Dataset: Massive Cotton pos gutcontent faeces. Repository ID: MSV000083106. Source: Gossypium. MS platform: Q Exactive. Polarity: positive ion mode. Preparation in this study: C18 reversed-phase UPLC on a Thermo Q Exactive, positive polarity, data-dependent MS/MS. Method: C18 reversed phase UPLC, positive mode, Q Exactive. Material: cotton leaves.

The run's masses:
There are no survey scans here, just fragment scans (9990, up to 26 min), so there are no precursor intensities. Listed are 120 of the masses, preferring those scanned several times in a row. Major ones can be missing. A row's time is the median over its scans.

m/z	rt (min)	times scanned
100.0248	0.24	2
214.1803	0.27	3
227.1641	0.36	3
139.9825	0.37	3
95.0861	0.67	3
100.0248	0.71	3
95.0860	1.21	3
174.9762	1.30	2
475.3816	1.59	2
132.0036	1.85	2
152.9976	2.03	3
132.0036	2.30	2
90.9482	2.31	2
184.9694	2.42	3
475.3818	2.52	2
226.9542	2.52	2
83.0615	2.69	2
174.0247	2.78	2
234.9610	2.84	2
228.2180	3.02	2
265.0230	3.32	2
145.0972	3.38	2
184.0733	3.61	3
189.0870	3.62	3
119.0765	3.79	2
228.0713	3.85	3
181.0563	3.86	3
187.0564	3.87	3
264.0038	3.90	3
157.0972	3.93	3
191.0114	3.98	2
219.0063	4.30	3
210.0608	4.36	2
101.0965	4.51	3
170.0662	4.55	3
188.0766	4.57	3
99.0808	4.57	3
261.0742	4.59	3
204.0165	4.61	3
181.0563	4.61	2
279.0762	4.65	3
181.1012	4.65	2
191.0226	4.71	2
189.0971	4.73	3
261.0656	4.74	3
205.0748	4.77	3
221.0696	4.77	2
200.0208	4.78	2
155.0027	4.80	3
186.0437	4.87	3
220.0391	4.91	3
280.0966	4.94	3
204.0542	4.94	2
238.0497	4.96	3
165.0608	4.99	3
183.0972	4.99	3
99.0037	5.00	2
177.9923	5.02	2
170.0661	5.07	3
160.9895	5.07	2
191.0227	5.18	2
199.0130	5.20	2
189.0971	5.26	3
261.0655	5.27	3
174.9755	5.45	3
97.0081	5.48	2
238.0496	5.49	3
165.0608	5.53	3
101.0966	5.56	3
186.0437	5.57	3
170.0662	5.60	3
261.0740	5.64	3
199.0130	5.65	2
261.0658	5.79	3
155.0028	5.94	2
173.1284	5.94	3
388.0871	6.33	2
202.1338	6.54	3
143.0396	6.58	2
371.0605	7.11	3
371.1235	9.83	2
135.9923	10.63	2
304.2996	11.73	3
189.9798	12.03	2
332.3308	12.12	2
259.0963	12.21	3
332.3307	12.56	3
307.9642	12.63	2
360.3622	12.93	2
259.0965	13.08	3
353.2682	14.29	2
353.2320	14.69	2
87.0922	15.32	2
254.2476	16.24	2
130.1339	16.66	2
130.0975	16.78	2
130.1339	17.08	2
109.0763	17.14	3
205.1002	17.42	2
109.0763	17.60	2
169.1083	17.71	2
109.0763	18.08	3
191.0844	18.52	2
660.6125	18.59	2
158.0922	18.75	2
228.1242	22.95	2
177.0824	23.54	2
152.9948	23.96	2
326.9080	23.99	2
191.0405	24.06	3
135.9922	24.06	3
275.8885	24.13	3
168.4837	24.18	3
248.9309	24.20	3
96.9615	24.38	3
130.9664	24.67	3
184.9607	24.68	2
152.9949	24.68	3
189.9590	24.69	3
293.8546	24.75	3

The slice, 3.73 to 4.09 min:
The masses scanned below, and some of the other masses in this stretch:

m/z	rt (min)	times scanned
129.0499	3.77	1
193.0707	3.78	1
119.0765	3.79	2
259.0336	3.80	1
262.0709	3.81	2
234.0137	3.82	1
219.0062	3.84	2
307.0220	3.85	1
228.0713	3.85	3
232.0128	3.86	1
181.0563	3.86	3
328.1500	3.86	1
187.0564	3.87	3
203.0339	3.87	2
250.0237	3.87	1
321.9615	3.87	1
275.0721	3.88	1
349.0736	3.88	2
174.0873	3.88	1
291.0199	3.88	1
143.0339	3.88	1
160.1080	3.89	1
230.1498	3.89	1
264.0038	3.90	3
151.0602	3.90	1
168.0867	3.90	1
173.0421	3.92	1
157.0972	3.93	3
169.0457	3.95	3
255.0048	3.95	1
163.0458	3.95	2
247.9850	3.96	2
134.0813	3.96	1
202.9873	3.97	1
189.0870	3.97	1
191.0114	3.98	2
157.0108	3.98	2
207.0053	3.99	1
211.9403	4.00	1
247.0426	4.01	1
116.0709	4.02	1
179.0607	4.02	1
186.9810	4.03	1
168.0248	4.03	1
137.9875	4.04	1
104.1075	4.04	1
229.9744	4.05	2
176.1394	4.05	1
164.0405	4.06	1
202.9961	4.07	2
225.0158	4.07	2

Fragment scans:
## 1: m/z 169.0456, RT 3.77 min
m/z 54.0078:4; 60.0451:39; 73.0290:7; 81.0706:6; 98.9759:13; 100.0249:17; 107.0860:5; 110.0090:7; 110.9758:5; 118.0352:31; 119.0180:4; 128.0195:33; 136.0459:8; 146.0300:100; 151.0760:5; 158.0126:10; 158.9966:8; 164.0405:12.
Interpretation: Likely magnesium adduct ion: MgC5H9N2O3+. (p = 0.85)

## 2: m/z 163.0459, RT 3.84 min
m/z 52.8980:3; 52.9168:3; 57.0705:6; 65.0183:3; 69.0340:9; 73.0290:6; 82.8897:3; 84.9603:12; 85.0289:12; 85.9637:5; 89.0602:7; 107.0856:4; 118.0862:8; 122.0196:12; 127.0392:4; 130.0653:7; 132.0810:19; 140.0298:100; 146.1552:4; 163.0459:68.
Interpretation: By mass alone: 130.0653 C9H8N+. No confident formula. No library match.

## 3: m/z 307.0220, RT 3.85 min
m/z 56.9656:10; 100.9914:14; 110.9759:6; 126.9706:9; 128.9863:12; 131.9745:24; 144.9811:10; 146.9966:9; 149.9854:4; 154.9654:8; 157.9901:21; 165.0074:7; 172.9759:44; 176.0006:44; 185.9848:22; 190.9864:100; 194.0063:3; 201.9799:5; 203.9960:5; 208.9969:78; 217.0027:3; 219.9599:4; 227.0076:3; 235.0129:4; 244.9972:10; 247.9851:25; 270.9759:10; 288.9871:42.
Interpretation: Reads as metal adduct ion. (p = 0.50)

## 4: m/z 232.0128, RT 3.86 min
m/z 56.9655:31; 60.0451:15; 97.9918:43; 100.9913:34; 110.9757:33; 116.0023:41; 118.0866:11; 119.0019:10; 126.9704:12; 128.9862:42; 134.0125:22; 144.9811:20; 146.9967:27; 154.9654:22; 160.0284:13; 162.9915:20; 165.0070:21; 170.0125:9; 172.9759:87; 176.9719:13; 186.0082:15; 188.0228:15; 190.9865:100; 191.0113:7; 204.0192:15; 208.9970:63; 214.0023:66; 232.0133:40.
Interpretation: Likely calcium adduct ion: CaC6H10NO6+. (p = 0.73)

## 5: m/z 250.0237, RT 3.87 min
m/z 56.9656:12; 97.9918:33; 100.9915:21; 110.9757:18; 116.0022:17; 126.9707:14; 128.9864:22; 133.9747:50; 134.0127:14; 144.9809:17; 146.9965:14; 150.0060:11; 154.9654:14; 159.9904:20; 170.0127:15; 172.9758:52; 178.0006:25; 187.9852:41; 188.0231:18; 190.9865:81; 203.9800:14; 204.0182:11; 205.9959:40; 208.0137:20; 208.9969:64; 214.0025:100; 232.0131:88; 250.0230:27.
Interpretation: Likely calcium adduct ion: CaC7H11N2O4Na+. (p = 0.69)

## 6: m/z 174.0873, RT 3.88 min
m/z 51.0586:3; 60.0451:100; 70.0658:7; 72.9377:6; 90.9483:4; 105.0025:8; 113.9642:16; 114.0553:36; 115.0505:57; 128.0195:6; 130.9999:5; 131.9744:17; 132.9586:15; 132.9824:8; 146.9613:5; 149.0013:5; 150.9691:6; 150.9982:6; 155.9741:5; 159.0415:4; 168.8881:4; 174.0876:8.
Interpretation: C6H12N3O3+; most likely C6H11N3O3 as [M+H]+. No structure assigned. (p = 0.74).
Peaks: 60.0451 C2H6NO+; 70.0658 C4H8N+; 114.0553 C5H8NO2+; 115.0505 C4H7N2O2+; 174.0876 C6H12N3O3+ (precursor)

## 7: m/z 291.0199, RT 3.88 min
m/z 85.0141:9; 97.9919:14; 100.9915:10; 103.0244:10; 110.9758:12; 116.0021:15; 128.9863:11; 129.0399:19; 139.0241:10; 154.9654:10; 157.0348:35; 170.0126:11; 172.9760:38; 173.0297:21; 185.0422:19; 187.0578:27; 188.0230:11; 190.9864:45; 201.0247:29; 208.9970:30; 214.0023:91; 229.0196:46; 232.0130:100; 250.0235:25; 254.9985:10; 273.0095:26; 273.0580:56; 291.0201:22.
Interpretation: Neutral losses: H2O to 273.0095, 2 H2O to 254.9985. No confident formula. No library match.

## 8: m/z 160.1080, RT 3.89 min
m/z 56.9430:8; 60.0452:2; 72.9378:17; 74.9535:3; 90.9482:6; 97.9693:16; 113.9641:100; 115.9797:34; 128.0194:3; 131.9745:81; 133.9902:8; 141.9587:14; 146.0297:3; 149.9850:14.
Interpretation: Reads as inorganic or metal-containing ion. (p = 0.80)

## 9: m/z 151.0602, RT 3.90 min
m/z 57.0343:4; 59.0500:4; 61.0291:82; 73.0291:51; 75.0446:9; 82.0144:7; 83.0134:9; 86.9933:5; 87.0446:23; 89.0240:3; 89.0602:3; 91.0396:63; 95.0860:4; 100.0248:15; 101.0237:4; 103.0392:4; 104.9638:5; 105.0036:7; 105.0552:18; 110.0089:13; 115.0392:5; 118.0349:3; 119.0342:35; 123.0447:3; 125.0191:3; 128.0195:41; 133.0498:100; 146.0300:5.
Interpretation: C5H11O5+; most likely C5H10O5 as [M+H]+. No structure assigned. (p = 0.87).
Ranked candidates for C5H10O5 [M+H]+: 5-methoxyoxolane-2,3,4-triol, COC1OC(O)C(O)C1O (0.14); not listed (0.86)
Peaks: 61.0291 C2H5O2+; 73.0291 C3H5O2+; 75.0446 C3H7O2+; 83.0134 C4H3O2+; 87.0446 C4H7O2+; 91.0396 C3H7O3+; 105.0552 C4H9O3+; 115.0392 C5H7O3+; 119.0342 C4H7O4+; 133.0498 C5H9O4+

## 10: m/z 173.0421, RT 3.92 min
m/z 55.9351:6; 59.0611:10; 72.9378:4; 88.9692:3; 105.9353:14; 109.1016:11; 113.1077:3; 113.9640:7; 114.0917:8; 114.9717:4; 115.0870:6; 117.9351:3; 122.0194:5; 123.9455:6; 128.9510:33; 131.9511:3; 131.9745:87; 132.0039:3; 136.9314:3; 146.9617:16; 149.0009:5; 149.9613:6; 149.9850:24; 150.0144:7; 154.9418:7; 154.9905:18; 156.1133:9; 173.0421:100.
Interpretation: Elutes with scan 9, and the two masses fit one molecule, C5H10O5, as [M+H]+ there and [M+Na]+ here. So this ion is probably C5H10NaO5+.

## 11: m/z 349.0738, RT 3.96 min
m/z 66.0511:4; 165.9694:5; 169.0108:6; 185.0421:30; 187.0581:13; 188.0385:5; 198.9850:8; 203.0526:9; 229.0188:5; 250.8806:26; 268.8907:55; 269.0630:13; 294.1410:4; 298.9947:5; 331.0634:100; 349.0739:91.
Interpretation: C11H18NaO11+; most likely C11H18O11 as [M+Na]+. No structure assigned. A better scan would help confirm this. (p = 0.85).
Peaks: 169.0108 C5H6NaO5+; 185.0421 C6H10NaO5+; 187.0581 C6H12NaO5+; 198.9850 C5H4NaO7+; 203.0526 C6H12NaO6+; 269.0630 C10H14NaO7+; 331.0634 C11H16NaO10+; 349.0739 C11H18NaO11+ (precursor)

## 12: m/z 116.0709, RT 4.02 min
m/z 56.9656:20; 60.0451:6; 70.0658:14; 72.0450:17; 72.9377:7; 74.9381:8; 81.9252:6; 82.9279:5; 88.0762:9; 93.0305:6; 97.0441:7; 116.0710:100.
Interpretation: Tentative composition C5H10NO2+.

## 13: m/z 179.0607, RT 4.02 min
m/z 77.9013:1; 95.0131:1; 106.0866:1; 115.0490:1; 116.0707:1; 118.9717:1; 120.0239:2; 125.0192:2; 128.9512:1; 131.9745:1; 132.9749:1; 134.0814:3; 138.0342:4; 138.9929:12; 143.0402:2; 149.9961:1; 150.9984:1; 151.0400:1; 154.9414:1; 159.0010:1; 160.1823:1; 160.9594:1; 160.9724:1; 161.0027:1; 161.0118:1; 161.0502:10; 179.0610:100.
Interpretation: Neutral losses: H2O to 161.0502, 2 H2O to 143.0402. By mass alone: 134.0814 C5H12NO3+, 116.0707 C5H10NO2+, 106.0866 C4H12NO2+. No confident formula. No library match.

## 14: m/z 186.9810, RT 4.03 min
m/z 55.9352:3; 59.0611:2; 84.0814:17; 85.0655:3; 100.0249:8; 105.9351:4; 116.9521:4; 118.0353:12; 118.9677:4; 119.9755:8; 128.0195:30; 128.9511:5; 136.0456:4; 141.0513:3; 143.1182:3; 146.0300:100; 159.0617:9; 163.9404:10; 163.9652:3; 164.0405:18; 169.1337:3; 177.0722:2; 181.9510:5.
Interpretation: Reads as inorganic or metal-containing ion. A better scan would help confirm this. (p = 0.78)

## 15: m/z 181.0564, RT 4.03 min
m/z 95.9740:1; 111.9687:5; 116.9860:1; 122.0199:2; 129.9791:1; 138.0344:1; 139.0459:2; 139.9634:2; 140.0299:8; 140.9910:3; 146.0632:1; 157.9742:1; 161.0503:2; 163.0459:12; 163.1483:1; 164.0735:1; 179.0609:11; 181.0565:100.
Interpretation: Neutral losses: H2O to 163.0459, HF to 161.0503, C2H2O to 139.0459. No confident formula. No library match.

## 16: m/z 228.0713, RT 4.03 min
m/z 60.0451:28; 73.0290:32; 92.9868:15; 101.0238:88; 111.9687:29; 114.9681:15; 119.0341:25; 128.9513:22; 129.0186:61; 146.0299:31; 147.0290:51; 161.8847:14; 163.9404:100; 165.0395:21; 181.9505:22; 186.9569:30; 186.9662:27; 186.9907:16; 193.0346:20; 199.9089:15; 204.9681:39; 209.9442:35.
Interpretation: Ion formula C6H14NO8+; adduct and structure open.

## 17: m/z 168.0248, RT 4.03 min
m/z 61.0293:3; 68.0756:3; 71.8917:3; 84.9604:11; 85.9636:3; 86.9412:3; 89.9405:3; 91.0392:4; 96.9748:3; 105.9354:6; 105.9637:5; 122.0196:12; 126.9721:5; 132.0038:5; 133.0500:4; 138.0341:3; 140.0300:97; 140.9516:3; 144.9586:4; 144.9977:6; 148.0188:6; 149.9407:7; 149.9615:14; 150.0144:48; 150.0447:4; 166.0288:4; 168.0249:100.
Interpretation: Tentative composition C4H11NO2PS+. (p = 0.68)

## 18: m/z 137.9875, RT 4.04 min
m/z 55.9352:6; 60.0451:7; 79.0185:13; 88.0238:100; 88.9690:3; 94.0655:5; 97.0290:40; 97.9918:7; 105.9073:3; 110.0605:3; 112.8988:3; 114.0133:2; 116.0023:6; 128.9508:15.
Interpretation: Reads as inorganic or metal-containing ion. A better scan would help confirm this. (p = 0.78)

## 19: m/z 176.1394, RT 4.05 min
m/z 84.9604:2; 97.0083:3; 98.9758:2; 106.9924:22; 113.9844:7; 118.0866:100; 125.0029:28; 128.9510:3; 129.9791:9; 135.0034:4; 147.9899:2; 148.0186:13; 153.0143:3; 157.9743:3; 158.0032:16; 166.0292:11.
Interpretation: Tentative composition C7H18N3O2+. This ion alone may not settle the call. (p = 0.59).
Peaks: 118.0866 C5H12NO2+

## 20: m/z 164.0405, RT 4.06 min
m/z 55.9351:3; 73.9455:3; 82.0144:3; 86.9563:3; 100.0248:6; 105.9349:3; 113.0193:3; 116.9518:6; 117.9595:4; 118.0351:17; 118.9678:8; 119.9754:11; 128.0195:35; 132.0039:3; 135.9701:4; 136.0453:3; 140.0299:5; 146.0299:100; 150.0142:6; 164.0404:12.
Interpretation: Neutral losses: H2O to 146.0299, 2 H2O to 128.0195, CH2O2 to 118.0351. No confident formula. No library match.

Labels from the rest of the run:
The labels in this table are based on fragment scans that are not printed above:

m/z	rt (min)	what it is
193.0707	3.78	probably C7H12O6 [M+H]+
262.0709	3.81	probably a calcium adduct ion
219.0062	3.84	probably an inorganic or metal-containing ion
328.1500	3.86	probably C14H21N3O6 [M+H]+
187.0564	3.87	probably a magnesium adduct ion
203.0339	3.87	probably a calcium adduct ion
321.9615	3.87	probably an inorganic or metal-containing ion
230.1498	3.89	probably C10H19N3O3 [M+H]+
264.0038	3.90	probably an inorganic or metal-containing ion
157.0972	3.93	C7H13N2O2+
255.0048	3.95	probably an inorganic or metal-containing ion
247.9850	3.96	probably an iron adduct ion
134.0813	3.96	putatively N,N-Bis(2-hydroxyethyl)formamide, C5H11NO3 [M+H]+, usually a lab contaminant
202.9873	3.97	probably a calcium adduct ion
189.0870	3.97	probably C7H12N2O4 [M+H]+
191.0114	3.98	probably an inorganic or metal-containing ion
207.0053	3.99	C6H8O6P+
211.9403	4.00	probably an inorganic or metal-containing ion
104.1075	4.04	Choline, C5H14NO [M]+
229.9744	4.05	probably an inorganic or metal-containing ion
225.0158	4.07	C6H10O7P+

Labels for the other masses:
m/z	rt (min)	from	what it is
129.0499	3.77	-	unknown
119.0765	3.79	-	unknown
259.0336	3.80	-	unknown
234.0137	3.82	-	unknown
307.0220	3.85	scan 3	probably a metal adduct ion
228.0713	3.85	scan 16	probably C6H14NO8+
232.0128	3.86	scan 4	probably a calcium adduct ion
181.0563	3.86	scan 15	unknown
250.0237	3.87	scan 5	probably a calcium adduct ion
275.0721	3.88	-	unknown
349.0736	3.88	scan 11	probably C11H18O11 [M+Na]+
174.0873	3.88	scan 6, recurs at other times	probably C6H11N3O3 [M+H]+ (perhaps background, or a peak's tail)
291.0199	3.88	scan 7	unknown
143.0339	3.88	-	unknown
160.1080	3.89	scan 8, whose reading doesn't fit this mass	unknown
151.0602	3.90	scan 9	probably C5H10O5 [M+H]+
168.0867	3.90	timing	probably [M+NH4]+ of the molecule that gives 151.0602 (C5H10O5)
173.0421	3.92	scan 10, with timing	probably [M+Na]+ of the molecule that gives 151.0602 (C5H10O5)
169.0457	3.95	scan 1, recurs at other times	probably a magnesium adduct ion (perhaps background, or a peak's tail)
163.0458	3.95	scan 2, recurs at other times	unknown (perhaps background, or a peak's tail)
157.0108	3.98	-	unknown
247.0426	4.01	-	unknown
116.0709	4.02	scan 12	tentatively C5H10NO2+
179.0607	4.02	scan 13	unknown
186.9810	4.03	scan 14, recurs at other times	probably an inorganic or metal-containing ion (perhaps background, or a peak's tail)
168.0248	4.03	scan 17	tentatively C4H11NO2PS+
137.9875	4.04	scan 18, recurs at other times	probably an inorganic or metal-containing ion (perhaps background, or a peak's tail)
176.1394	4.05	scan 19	tentatively C7H18N3O2+
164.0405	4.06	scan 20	unknown
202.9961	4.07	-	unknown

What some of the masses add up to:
- At 3.90 min, 3 masses probably come from one molecule, C5H10O5: 151.0602 [M+H]+, 173.0421 [M+Na]+ and 168.0867 [M+NH4]+.